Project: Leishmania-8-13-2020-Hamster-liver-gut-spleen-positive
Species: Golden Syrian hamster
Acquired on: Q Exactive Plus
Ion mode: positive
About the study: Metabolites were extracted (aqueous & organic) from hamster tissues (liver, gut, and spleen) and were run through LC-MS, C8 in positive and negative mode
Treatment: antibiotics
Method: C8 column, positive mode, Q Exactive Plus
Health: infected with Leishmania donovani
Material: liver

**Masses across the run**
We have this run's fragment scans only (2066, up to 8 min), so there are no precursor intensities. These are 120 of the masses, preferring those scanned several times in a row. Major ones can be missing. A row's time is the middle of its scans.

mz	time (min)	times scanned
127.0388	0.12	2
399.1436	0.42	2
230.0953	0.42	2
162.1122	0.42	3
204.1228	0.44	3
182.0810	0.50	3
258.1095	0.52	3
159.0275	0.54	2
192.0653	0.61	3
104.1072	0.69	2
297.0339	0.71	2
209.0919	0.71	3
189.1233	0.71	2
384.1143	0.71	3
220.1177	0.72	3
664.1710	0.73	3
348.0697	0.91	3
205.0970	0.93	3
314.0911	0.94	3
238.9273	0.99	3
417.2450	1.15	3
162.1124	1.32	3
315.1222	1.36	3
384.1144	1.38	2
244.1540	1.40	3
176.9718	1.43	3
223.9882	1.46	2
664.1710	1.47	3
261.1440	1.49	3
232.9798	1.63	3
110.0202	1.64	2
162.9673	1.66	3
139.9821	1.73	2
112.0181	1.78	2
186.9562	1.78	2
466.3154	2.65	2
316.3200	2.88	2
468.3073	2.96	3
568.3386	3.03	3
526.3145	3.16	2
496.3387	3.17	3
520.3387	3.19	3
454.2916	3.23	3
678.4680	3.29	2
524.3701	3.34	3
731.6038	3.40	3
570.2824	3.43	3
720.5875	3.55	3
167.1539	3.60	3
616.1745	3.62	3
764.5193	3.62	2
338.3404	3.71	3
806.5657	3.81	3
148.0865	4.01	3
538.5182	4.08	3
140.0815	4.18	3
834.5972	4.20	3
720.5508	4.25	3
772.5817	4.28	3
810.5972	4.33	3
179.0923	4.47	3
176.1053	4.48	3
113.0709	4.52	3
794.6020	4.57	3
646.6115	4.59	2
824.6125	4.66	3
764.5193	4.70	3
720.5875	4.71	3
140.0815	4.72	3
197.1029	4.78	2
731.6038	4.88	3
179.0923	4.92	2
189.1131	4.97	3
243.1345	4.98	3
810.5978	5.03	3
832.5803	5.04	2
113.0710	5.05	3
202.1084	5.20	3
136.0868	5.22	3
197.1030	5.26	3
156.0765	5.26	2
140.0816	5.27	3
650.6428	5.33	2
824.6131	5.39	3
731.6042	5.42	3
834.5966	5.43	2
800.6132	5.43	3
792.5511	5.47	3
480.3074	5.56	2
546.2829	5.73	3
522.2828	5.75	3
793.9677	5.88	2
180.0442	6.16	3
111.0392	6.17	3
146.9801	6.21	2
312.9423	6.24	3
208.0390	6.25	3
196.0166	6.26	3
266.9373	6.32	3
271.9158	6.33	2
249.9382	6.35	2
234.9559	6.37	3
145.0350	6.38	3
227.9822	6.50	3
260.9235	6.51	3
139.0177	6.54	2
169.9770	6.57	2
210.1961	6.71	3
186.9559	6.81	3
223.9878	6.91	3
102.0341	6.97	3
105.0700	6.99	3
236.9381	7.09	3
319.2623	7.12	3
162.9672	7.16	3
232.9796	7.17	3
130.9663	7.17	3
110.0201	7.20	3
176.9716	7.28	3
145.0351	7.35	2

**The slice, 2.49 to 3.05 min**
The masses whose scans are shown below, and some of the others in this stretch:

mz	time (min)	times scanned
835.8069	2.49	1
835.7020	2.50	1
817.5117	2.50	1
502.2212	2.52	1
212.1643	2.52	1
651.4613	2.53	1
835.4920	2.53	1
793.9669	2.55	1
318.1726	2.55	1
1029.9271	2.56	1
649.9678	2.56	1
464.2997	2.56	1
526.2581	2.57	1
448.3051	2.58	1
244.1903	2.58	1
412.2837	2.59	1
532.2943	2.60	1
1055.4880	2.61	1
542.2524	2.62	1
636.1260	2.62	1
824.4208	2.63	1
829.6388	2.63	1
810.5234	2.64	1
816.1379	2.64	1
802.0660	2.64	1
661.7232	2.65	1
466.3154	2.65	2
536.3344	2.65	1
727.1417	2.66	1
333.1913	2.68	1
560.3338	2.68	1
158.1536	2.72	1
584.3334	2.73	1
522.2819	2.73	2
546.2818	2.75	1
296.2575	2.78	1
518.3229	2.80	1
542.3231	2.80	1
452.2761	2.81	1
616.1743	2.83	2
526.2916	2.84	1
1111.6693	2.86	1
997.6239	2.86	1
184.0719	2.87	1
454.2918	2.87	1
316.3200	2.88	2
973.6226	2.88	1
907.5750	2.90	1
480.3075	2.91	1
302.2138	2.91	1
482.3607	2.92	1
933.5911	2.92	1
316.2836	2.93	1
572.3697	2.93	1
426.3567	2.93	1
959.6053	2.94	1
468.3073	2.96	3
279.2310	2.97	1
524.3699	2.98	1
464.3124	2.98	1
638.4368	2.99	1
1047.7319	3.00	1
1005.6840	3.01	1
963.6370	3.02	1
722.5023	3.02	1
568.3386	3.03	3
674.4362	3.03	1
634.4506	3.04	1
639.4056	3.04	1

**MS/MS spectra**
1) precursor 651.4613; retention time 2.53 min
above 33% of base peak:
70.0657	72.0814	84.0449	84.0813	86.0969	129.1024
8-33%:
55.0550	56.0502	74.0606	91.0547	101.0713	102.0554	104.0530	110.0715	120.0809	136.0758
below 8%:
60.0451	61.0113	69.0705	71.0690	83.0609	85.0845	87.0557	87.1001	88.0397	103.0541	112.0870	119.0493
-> Small ions: 120.0809 C8H10N+, 110.0715 C5H8N3+, 102.0554 C4H8NO2+, 101.0713 C4H9N2O+, 91.0547 C7H7+, 88.0397 C3H6NO2+, 86.0969 C5H12N+, 84.0813 C5H10N+, 84.0449 C4H6NO+, 83.0609 C4H7N2+, 74.0606 C3H8NO+, 72.0814 C4H10N+, 70.0657 C4H8N+, 69.0705 C5H9+, 60.0451 C2H6NO+, 56.0502 C3H6N+, 55.0550 C4H7+. Possible markers: 120.0809 (phenylalanine immonium), 110.0715 (histidine immonium), 86.0969 (leucine or isoleucine immonium).

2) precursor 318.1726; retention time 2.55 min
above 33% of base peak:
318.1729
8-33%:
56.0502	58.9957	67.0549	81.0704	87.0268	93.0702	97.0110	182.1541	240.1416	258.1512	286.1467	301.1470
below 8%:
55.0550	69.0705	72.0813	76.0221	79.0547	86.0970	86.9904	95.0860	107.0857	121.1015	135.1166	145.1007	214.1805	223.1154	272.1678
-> Likely formula C15H27NO4S ([M+H]+, ion C15H28NO4S+). Estimated probability 0.87. Class: Carboxylic acids and derivatives.
Peak assignments:
- 318.1729 = C15H28NO4S+ (precursor)
- 301.1470 = C15H25O4S+ (NH3 lost)
- 286.1467 = C14H24NO3S+ (CH4O lost)
- 272.1678 = C14H26NO2S+ (CH2O2 lost)
- 240.1416 = C13H22NOS+ (C2H6O3 lost)
- 223.1154 = C13H19OS+
- 214.1805 = C12H24NO2+
- 182.1541 = C11H20NO+
- 145.1007 = C11H13+
- 135.1166 = C10H15+
- 121.1015 = C9H13+
- 107.0857 = C8H11+
- 97.0110 = C5H5S+
- 95.0860 = C7H11+
- 93.0702 = C7H9+
- 87.0268 = C4H7S+
- 86.9904 = C3H3OS+
- 86.0970 = C5H12N+
- 81.0704 = C6H9+
- 79.0547 = C6H7+
- 76.0221 = C2H6NS+
- 72.0813 = C4H10N+
- 69.0705 = C5H9+
- 67.0549 = C5H7+
- 58.9957 = C2H3S+
- 56.0502 = C3H6N+
- 55.0550 = C4H7+
Chance of each structure for C15H27NO4S [M+H]+:
- COC(=O)CCCCCCCCCC1NC(C(=O)O)CS1 (in silico) (19%)
- O=C(O)CCCCCCCCCCC1NC(C(=O)O)CS1 (in silico) (3%)
- other (78%)

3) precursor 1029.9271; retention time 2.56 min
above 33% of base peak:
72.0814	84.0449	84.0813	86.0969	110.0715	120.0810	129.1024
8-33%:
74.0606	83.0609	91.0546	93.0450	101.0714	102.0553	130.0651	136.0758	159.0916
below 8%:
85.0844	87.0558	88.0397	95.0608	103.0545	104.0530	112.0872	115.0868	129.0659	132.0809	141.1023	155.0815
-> Small ions: 159.0916 C10H11N2+, 132.0809 C9H10N+, 130.0651 C9H8N+, 129.0659 C5H9N2O2+, 120.0810 C8H10N+, 115.0868 C5H11N2O+, 112.0872 C5H10N3+, 110.0715 C5H8N3+, 103.0545 C8H7+, 102.0553 C4H8NO2+, 101.0714 C4H9N2O+, 95.0608 C5H7N2+, 93.0450 C5H5N2+, 91.0546 C7H7+, 87.0558 C3H7N2O+, 86.0969 C5H12N+, 84.0813 C5H10N+, 84.0449 C4H6NO+, 83.0609 C4H7N2+, 74.0606 C3H8NO+, 72.0814 C4H10N+. Possible markers: 120.0810 (phenylalanine immonium), 110.0715 (histidine immonium), 86.0969 (leucine or isoleucine immonium).

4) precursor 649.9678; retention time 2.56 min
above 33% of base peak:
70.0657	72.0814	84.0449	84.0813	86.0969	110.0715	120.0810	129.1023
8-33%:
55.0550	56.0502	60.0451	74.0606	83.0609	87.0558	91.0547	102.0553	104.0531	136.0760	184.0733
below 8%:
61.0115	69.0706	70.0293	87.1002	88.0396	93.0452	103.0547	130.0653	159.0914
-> Small ions: 159.0914 C10H11N2+, 136.0760 C8H10NO+, 130.0653 C9H8N+, 120.0810 C8H10N+, 110.0715 C5H8N3+, 103.0547 C8H7+, 102.0553 C4H8NO2+, 93.0452 C5H5N2+, 91.0547 C7H7+, 88.0396 C3H6NO2+, 87.0558 C3H7N2O+, 86.0969 C5H12N+, 84.0813 C5H10N+, 84.0449 C4H6NO+, 83.0609 C4H7N2+, 74.0606 C3H8NO+, 72.0814 C4H10N+, 70.0657 C4H8N+, 70.0293 C3H4NO+, 69.0706 C5H9+, 60.0451 C2H6NO+, 56.0502 C3H6N+, 55.0550 C4H7+. Possible markers: 136.0760 (tyrosine immonium), 120.0810 (phenylalanine immonium), 110.0715 (histidine immonium).

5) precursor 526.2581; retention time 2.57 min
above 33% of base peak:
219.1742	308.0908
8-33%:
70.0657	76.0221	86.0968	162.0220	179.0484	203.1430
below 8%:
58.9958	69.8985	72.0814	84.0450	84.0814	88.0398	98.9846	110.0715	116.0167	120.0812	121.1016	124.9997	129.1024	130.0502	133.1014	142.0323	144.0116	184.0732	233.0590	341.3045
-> Likely formula C25H39N3O7S ([M+H]+, ion C25H40N3O7S+). Estimated probability 0.90. Class: Carboxylic acids and derivatives.
Peak assignments:
- 308.0908 = C10H18N3O6S+
- 219.1742 = C15H23O+
- 203.1430 = C14H19O+
- 179.0484 = C5H11N2O3S+
- 162.0220 = C5H8NO3S+
- 129.1024 = C6H13N2O+
- 116.0167 = C4H6NOS+
- 110.0715 = C5H8N3+
- 86.0968 = C5H12N+
- 84.0814 = C5H10N+
- 84.0450 = C4H6NO+
- 76.0221 = C2H6NS+
- 70.0657 = C4H8N+

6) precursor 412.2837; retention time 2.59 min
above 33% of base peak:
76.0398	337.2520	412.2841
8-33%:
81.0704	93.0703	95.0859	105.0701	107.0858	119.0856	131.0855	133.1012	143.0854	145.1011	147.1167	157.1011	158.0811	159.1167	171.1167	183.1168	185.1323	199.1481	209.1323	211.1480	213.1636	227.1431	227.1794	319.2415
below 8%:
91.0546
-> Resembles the [M+H-2H2O]+ spectrum of glycodeoxycholic acid (CC(CCC(=O)NCC(=O)O)C1CCC2C3CCC4CC(O)CCC4(C)C3CC(O)C12C, m/z 414.3003); the precursor differs by -H2. That gives C26H38NO3+. The formula is firmer than the structure.
Peak assignments:
- 412.2841 = C26H38NO3+ (precursor)
- 337.2520 = C24H33O+ (C2H5NO2 lost)
- 319.2415 = C24H31+ (C2H7NO3 lost)
- 227.1794 = C17H23+
- 227.1431 = C16H19O+
- 213.1636 = C16H21+
- 211.1480 = C16H19+
- 209.1323 = C16H17+
- 199.1481 = C15H19+
- 185.1323 = C14H17+
- 171.1167 = C13H15+
- 159.1167 = C12H15+
- 158.0811 = C7H12NO3+
- 157.1011 = C12H13+
- 147.1167 = C11H15+
- 145.1011 = C11H13+
- 143.0854 = C11H11+
- 133.1012 = C10H13+
- 131.0855 = C10H11+
- 119.0856 = C9H11+
- 107.0858 = C8H11+
- 105.0701 = C8H9+
- 95.0859 = C7H11+
- 93.0703 = C7H9+
- 91.0546 = C7H7+
- 81.0704 = C6H9+
- 76.0398 = C2H6NO2+

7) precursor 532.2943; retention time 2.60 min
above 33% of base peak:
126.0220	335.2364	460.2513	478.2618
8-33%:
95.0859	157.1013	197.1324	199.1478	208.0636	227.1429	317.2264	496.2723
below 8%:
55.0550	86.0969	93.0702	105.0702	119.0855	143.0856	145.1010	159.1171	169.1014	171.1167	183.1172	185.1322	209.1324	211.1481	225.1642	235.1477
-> Likely formula C26H45NO8S ([M+H]+, ion C26H46NO8S+). Estimated probability 0.96. Class: Steroids and steroid derivatives.
Peak assignments:
- 496.2723 = C26H42NO6S+ (2 H2O lost)
- 478.2618 = C26H40NO5S+ (3 H2O lost)
- 460.2513 = C26H38NO4S+
- 335.2364 = C24H31O+
- 317.2264 = C24H29+
- 235.1477 = C18H19+
- 227.1429 = C16H19O+
- 225.1642 = C17H21+
- 211.1481 = C16H19+
- 209.1324 = C16H17+
- 208.0636 = C7H14NO4S+
- 199.1478 = C15H19+
- 197.1324 = C15H17+
- 185.1322 = C14H17+
- 183.1172 = C14H15+
- 171.1167 = C13H15+
- 169.1014 = C13H13+
- 159.1171 = C12H15+
- 157.1013 = C12H13+
- 145.1010 = C11H13+
- 143.0856 = C11H11+
- 126.0220 = C2H8NO3S+
- 119.0855 = C9H11+
- 105.0702 = C8H9+
- 95.0859 = C7H11+
- 93.0702 = C7H9+
- 86.0969 = C5H12N+
- 55.0550 = C4H7+
Chance of each structure for C26H45NO8S [M+H]+:
- CC(CCC(=O)NCCS(=O)(=O)O)C1CCC2C3C(O)CC4C(O)C(O)CCC4(C)C3CC(O)C12C (9%)
- CC(CCC(=O)NCCS(=O)(=O)O)C1CCC2(O)C3C(O)CC4CC(O)CC(O)C4(C)C3CCC12C (5%)
- CC(CC(O)C(=O)NCCS(=O)(=O)O)C1CC(O)C2C3C(O)CC4CC(O)CCC4(C)C3CCC12C (5%)
- CC(CCC(=O)NCCS(=O)(=O)O)C1CCC2C3C(O)C(O)C4CC(O)CCC4(C)C3CC(O)C12C (in silico) (3%)
- other (78%)

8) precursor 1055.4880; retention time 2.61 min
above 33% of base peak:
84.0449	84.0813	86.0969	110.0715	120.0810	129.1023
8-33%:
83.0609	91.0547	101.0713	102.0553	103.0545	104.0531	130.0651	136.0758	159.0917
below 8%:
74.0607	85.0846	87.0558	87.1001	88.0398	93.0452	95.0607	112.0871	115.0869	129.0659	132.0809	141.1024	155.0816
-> Small ions: 159.0917 C10H11N2+, 132.0809 C9H10N+, 130.0651 C9H8N+, 120.0810 C8H10N+, 115.0869 C5H11N2O+, 112.0871 C5H10N3+, 110.0715 C5H8N3+, 103.0545 C8H7+, 102.0553 C4H8NO2+, 101.0713 C4H9N2O+, 95.0607 C5H7N2+, 93.0452 C5H5N2+, 91.0547 C7H7+, 87.0558 C3H7N2O+, 86.0969 C5H12N+, 84.0813 C5H10N+, 84.0449 C4H6NO+, 83.0609 C4H7N2+, 74.0607 C3H8NO+. Possible markers: 120.0810 (phenylalanine immonium), 110.0715 (histidine immonium), 86.0969 (leucine or isoleucine immonium).

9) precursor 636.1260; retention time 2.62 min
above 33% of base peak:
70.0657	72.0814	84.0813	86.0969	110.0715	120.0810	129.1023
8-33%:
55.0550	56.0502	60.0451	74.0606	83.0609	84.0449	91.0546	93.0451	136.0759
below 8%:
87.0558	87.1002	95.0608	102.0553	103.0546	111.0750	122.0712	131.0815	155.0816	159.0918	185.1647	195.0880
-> Small ions: 159.0918 C10H11N2+, 131.0815 C5H11N2O2+, 120.0810 C8H10N+, 110.0715 C5H8N3+, 103.0546 C8H7+, 102.0553 C4H8NO2+, 95.0608 C5H7N2+, 93.0451 C5H5N2+, 91.0546 C7H7+, 87.0558 C3H7N2O+, 86.0969 C5H12N+, 84.0813 C5H10N+, 84.0449 C4H6NO+, 83.0609 C4H7N2+, 74.0606 C3H8NO+, 72.0814 C4H10N+, 70.0657 C4H8N+, 60.0451 C2H6NO+, 56.0502 C3H6N+, 55.0550 C4H7+. Possible markers: 120.0810 (phenylalanine immonium), 110.0715 (histidine immonium), 84.0813 (lysine or pipecolate immonium).

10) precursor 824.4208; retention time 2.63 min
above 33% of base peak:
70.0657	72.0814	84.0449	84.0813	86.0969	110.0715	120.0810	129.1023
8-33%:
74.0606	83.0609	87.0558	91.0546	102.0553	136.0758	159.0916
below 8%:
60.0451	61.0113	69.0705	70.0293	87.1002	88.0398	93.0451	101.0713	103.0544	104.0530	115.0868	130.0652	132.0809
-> Small ions: 159.0916 C10H11N2+, 130.0652 C9H8N+, 120.0810 C8H10N+, 115.0868 C5H11N2O+, 110.0715 C5H8N3+, 103.0544 C8H7+, 102.0553 C4H8NO2+, 101.0713 C4H9N2O+, 91.0546 C7H7+, 87.0558 C3H7N2O+, 86.0969 C5H12N+, 84.0813 C5H10N+, 84.0449 C4H6NO+, 83.0609 C4H7N2+, 74.0606 C3H8NO+, 72.0814 C4H10N+, 70.0657 C4H8N+, 69.0705 C5H9+, 60.0451 C2H6NO+. Possible markers: 120.0810 (phenylalanine immonium), 110.0715 (histidine immonium), 86.0969 (leucine or isoleucine immonium).

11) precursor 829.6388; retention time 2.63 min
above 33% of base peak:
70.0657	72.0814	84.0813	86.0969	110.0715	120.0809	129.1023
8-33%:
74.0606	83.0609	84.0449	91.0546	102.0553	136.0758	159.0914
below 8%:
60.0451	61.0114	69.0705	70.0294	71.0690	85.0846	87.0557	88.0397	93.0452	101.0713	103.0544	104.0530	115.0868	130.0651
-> Small ions: 159.0914 C10H11N2+, 130.0651 C9H8N+, 120.0809 C8H10N+, 110.0715 C5H8N3+, 103.0544 C8H7+, 102.0553 C4H8NO2+, 101.0713 C4H9N2O+, 93.0452 C5H5N2+, 91.0546 C7H7+, 88.0397 C3H6NO2+, 87.0557 C3H7N2O+, 86.0969 C5H12N+, 84.0813 C5H10N+, 84.0449 C4H6NO+, 83.0609 C4H7N2+, 74.0606 C3H8NO+, 72.0814 C4H10N+, 70.0657 C4H8N+, 69.0705 C5H9+, 60.0451 C2H6NO+. Possible markers: 120.0809 (phenylalanine immonium), 110.0715 (histidine immonium), 86.0969 (leucine or isoleucine immonium).

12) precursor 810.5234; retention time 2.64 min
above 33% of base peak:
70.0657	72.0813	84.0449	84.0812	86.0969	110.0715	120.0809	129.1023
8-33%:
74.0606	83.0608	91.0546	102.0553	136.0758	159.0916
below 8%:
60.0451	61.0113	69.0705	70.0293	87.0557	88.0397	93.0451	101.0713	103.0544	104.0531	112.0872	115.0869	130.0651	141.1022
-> Small ions: 159.0916 C10H11N2+, 130.0651 C9H8N+, 120.0809 C8H10N+, 115.0869 C5H11N2O+, 110.0715 C5H8N3+, 103.0544 C8H7+, 102.0553 C4H8NO2+, 101.0713 C4H9N2O+, 93.0451 C5H5N2+, 91.0546 C7H7+, 88.0397 C3H6NO2+, 87.0557 C3H7N2O+, 86.0969 C5H12N+, 84.0812 C5H10N+, 84.0449 C4H6NO+, 83.0608 C4H7N2+, 74.0606 C3H8NO+, 72.0813 C4H10N+, 70.0657 C4H8N+, 69.0705 C5H9+, 60.0451 C2H6NO+. Possible markers: 120.0809 (phenylalanine immonium), 110.0715 (histidine immonium), 86.0969 (leucine or isoleucine immonium).

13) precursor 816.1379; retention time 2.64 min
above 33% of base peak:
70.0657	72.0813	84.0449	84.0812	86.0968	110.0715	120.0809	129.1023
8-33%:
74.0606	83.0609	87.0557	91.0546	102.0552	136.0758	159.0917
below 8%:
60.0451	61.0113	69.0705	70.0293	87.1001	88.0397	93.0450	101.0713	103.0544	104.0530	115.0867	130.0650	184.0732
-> Small ions: 159.0917 C10H11N2+, 130.0650 C9H8N+, 120.0809 C8H10N+, 115.0867 C5H11N2O+, 110.0715 C5H8N3+, 103.0544 C8H7+, 102.0552 C4H8NO2+, 101.0713 C4H9N2O+, 93.0450 C5H5N2+, 91.0546 C7H7+, 87.0557 C3H7N2O+, 86.0968 C5H12N+, 84.0812 C5H10N+, 84.0449 C4H6NO+, 83.0609 C4H7N2+, 74.0606 C3H8NO+, 72.0813 C4H10N+, 70.0657 C4H8N+, 69.0705 C5H9+, 60.0451 C2H6NO+. Possible markers: 120.0809 (phenylalanine immonium), 110.0715 (histidine immonium), 84.0812 (lysine or pipecolate immonium).

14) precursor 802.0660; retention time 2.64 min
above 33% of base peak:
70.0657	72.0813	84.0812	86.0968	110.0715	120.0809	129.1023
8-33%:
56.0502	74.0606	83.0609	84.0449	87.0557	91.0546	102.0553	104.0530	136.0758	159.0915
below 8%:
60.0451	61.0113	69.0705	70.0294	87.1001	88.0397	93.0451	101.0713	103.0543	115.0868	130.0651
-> Small ions: 159.0915 C10H11N2+, 130.0651 C9H8N+, 120.0809 C8H10N+, 115.0868 C5H11N2O+, 110.0715 C5H8N3+, 103.0543 C8H7+, 102.0553 C4H8NO2+, 101.0713 C4H9N2O+, 93.0451 C5H5N2+, 91.0546 C7H7+, 87.0557 C3H7N2O+, 86.0968 C5H12N+, 84.0812 C5H10N+, 84.0449 C4H6NO+, 83.0609 C4H7N2+, 74.0606 C3H8NO+, 72.0813 C4H10N+, 70.0657 C4H8N+, 70.0294 C3H4NO+, 69.0705 C5H9+, 60.0451 C2H6NO+, 56.0502 C3H6N+. Possible markers: 120.0809 (phenylalanine immonium), 110.0715 (histidine immonium), 84.0812 (lysine or pipecolate immonium).

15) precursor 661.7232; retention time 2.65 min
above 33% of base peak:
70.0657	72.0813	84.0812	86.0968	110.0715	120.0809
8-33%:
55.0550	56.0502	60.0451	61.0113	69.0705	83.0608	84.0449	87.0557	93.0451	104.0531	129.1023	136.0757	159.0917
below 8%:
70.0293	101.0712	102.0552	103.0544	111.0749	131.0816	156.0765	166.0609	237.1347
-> Small ions: 159.0917 C10H11N2+, 156.0765 C6H10N3O2+, 131.0816 C5H11N2O2+, 120.0809 C8H10N+, 110.0715 C5H8N3+, 103.0544 C8H7+, 102.0552 C4H8NO2+, 101.0712 C4H9N2O+, 93.0451 C5H5N2+, 87.0557 C3H7N2O+, 86.0968 C5H12N+, 84.0812 C5H10N+, 84.0449 C4H6NO+, 83.0608 C4H7N2+, 72.0813 C4H10N+, 70.0657 C4H8N+, 70.0293 C3H4NO+, 69.0705 C5H9+, 60.0451 C2H6NO+, 56.0502 C3H6N+, 55.0550 C4H7+. Possible markers: 120.0809 (phenylalanine immonium), 110.0715 (histidine immonium), 86.0968 (leucine or isoleucine immonium).

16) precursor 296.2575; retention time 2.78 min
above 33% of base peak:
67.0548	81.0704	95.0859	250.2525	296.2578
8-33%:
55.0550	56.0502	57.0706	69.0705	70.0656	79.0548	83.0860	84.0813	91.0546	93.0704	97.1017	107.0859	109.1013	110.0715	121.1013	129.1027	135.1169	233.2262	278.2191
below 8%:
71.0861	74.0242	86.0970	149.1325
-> Composition C18H34NO2+; not identified further. Estimated probability 0.99.
Peak assignments:
- 296.2578 = C18H34NO2+ (precursor)
- 250.2525 = C17H32N+ (CH2O2 lost)
- 233.2262 = C17H29+ (CH5NO2 lost)
- 149.1325 = C11H17+
- 135.1169 = C10H15+
- 121.1013 = C9H13+
- 109.1013 = C8H13+
- 107.0859 = C8H11+
- 97.1017 = C7H13+
- 95.0859 = C7H11+
- 93.0704 = C7H9+
- 91.0546 = C7H7+
- 86.0970 = C5H12N+
- 84.0813 = C5H10N+
- 83.0860 = C6H11+
- 81.0704 = C6H9+
- 79.0548 = C6H7+
- 74.0242 = C2H4NO2+
- 71.0861 = C5H11+
- 70.0656 = C4H8N+
- 69.0705 = C5H9+
- 67.0548 = C5H7+
- 57.0706 = C4H9+
- 56.0502 = C3H6N+
- 55.0550 = C4H7+
Chance of each structure:
- 2-aminooctadeca-9,12-dienoic acid, CCCCCC=CCC=CCCCCCCC(N)C(=O)O as [M+H]+ (21%)
- CCCCCCC=CCCCCCCCC(O)C(N)C(=O)O as [M+H-H2O]+ (in silico) (4%)
- 2-amino-12-hydroxyoctadec-9-enoic acid, CCCCCCC(O)CC=CCCCCCCC(N)C(=O)O as [M+H-H2O]+ (3%)
- other (72%)

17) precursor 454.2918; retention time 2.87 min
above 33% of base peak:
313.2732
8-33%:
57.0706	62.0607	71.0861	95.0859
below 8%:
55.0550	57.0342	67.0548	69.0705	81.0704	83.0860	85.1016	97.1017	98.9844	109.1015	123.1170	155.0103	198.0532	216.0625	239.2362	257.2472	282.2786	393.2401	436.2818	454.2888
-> Lipid: LPE 16:0 (C21H44NO7P, [M+H]+). The spectrum gives chain length, not branching or attachment site.
Peak assignments:
- 454.2888 = C21H45NO7P+ (precursor)
- 313.2732 = C19H37O3+
- 282.2786 = C18H36NO+
- 95.0859 = C7H11+
- 85.1016 = C6H13+
- 83.0860 = C6H11+
- 81.0704 = C6H9+
- 71.0861 = C5H11+
- 62.0607 = C2H8NO+
- 57.0706 = C4H9+
- 57.0342 = C3H5O+

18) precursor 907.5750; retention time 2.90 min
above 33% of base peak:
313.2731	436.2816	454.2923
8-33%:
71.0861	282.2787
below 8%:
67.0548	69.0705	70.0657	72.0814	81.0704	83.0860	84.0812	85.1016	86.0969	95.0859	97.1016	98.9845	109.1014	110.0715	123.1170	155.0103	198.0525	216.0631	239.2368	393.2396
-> Appears at about the same time as scan 17, and the two masses fit one molecule, C21H44NO7P, as [M+H]+ there and [2M+H]+ here. The ion is then C42H89N2O14P2+.
Peak assignments:
- 436.2816 = C21H43NO6P+
- 313.2731 = C19H37O3+
- 282.2787 = C18H36NO+
- 155.0103 = C3H8O5P+
- 95.0859 = C7H11+
- 85.1016 = C6H13+
- 71.0861 = C5H11+

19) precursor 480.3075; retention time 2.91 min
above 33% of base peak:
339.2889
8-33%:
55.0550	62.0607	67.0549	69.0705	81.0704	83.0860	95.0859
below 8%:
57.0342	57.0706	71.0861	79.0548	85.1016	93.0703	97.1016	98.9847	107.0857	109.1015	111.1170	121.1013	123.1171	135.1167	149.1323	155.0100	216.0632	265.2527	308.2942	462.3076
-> lysophosphatidylethanolamine; LPE 18:1; C23H46NO7P; [M+H]+. The chain is known only by its carbons and double bonds.
Peak assignments:
- 339.2889 = C21H39O3+
- 308.2942 = C20H38NO+
- 121.1013 = C9H13+
- 109.1015 = C8H13+
- 107.0857 = C8H11+
- 97.1016 = C7H13+
- 95.0859 = C7H11+
- 93.0703 = C7H9+
- 83.0860 = C6H11+
- 81.0704 = C6H9+
- 69.0705 = C5H9+
- 67.0549 = C5H7+
- 62.0607 = C2H8NO+
- 57.0706 = C4H9+
- 57.0342 = C3H5O+
- 55.0550 = C4H7+

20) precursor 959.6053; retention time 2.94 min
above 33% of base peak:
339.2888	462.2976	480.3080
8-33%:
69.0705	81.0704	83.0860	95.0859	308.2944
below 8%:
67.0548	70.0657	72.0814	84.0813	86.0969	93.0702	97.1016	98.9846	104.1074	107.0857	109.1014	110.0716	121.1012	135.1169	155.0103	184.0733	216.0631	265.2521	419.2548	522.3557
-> Comes out with scan 19, and together they fit one molecule, C23H46NO7P, as [M+H]+ there and [2M+H]+ here. So this ion is probably C46H93N2O14P2+.
Peak assignments:
- 462.2976 = C23H45NO6P+
- 339.2888 = C21H39O3+
- 308.2944 = C20H38NO+
- 184.0733 = C5H15NO4P+
- 155.0103 = C3H8O5P+
- 109.1014 = C8H13+
- 98.9846 = H4O4P+
- 97.1016 = C7H13+
- 95.0859 = C7H11+
- 93.0702 = C7H9+
- 86.0969 = C5H12N+
- 83.0860 = C6H11+
- 81.0704 = C6H9+
- 70.0657 = C4H8N+
- 69.0705 = C5H9+
- 67.0548 = C5H7+

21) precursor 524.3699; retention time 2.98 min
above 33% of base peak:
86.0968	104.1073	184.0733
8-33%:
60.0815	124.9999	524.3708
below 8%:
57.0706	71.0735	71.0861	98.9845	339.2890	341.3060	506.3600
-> Lipid: LPC 18:0 (C26H54NO7P, [M+H]+).
Peak assignments:
- 524.3708 = C26H55NO7P+ (precursor)
- 506.3600 = C26H53NO6P+ (H2O lost)
- 184.0733 = C5H15NO4P+
- 124.9999 = C2H6O4P+
- 104.1073 = C5H14NO+
- 86.0968 = C5H12N+
- 60.0815 = C3H10N+

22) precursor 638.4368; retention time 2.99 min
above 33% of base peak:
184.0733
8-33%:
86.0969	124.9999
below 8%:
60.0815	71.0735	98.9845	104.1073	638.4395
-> Composition C32H65NO9P+; not identified further. Estimated probability 0.98. Class: Glycerophospholipids.
Peak assignments:
- 638.4395 = C32H65NO9P+ (precursor)
- 184.0733 = C5H15NO4P+
- 124.9999 = C2H6O4P+
- 86.0969 = C5H12N+
- 60.0815 = C3H10N+

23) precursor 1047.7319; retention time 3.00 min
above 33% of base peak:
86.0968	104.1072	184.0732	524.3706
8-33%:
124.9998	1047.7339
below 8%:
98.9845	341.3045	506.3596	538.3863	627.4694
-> Elutes with scan 21, and the two masses fit one molecule, C26H54NO7P, as [M+H]+ there and [2M+H]+ here. So this ion is probably C52H109N2O14P2+.
Peak assignments:
- 1047.7339 = C52H109N2O14P2+ (precursor)
- 506.3596 = C26H53NO6P+
- 184.0732 = C5H15NO4P+
- 124.9998 = C2H6O4P+
- 104.1072 = C5H14NO+
- 86.0968 = C5H12N+

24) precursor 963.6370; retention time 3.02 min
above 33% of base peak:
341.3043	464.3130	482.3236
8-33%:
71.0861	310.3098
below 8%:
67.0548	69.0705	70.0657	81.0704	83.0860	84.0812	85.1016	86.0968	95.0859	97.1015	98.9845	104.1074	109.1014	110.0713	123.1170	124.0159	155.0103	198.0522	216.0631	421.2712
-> Composition C46H97N2O14P2+; not identified further. Estimated probability 0.96. Class: Glycerophospholipids.
Peak assignments:
- 464.3130 = C23H47NO6P+
- 341.3043 = C21H41O3+
- 310.3098 = C20H40NO+
- 155.0103 = C3H8O5P+
- 98.9845 = H4O4P+
- 95.0859 = C7H11+
- 85.1016 = C6H13+
- 81.0704 = C6H9+
- 71.0861 = C5H11+

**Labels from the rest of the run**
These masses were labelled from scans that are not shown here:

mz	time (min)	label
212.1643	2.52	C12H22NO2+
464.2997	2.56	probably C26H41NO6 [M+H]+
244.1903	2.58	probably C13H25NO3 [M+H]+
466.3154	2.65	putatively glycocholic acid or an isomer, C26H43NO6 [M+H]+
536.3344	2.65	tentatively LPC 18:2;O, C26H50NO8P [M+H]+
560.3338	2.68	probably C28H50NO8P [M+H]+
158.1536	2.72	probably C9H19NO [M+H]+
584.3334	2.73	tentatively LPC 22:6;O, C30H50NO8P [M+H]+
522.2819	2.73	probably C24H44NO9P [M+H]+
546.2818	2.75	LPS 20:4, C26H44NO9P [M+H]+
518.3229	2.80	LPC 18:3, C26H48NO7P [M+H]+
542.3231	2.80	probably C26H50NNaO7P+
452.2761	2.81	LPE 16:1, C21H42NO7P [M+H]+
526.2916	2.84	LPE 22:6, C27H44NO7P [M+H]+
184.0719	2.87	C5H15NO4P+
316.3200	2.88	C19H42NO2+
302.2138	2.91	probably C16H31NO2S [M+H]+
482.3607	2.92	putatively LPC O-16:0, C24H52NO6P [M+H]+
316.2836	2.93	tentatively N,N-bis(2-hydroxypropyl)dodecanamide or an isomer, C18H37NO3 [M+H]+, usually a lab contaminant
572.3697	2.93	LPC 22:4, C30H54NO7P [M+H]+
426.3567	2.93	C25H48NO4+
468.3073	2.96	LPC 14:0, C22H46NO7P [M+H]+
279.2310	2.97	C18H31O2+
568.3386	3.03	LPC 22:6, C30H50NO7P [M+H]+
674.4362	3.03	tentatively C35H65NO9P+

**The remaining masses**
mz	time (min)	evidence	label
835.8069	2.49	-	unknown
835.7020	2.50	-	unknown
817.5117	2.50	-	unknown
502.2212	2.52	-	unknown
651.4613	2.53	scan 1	unknown
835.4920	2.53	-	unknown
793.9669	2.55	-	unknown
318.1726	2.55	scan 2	probably C15H27NO4S [M+H]+
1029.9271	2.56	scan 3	unknown
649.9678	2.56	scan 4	unknown
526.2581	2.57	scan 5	probably C25H39N3O7S [M+H]+
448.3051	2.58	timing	probably [M+H-H2O]+ of the molecule that gives 466.3154 (putatively glycocholic acid or an isomer)
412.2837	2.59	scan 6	C26H38NO3+
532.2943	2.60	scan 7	probably C26H45NO8S [M+H]+
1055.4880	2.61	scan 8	unknown
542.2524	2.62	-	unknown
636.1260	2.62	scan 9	unknown
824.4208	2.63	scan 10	unknown
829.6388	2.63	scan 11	unknown
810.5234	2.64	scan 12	unknown
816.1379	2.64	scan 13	unknown
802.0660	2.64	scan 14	unknown
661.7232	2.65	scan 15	unknown
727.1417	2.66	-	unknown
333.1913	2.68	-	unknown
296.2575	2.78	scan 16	C18H34NO2+
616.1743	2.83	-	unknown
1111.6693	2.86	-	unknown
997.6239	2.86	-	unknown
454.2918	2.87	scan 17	LPE 16:0, C21H44NO7P [M+H]+
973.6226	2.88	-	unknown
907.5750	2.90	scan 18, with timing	probably [2M+H]+ of the molecule that gives 454.2918 (LPE 16:0)
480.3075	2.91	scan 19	LPE 18:1, C23H46NO7P [M+H]+
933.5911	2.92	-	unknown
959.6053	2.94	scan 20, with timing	probably [2M+H]+ of the molecule that gives 480.3075 (LPE 18:1)
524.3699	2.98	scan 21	LPC 18:0, C26H54NO7P [M+H]+
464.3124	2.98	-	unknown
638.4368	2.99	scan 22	C32H65NO9P+
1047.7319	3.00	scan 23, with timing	probably [2M+H]+ of the molecule that gives 524.3699 (LPC 18:0)
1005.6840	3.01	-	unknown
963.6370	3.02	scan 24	C46H97N2O14P2+
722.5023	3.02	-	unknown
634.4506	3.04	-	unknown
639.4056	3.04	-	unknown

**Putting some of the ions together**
- At 2.65 min, 2 masses probably come from one molecule, putatively glycocholic acid or an isomer (C26H43NO6): 466.3154 [M+H]+ and 448.3051 [M+H-H2O]+.
- At 2.87 min, 2 masses probably come from one molecule, LPE 16:0 (C21H44NO7P): 454.2918 [M+H]+ and 907.5750 [2M+H]+.
- At 2.91 min, 2 masses probably come from one molecule, LPE 18:1 (C23H46NO7P): 480.3075 [M+H]+ and 959.6053 [2M+H]+.
- At 2.98 min, 2 masses probably come from one molecule, LPC 18:0 (C26H54NO7P): 524.3699 [M+H]+ and 1047.7319 [2M+H]+.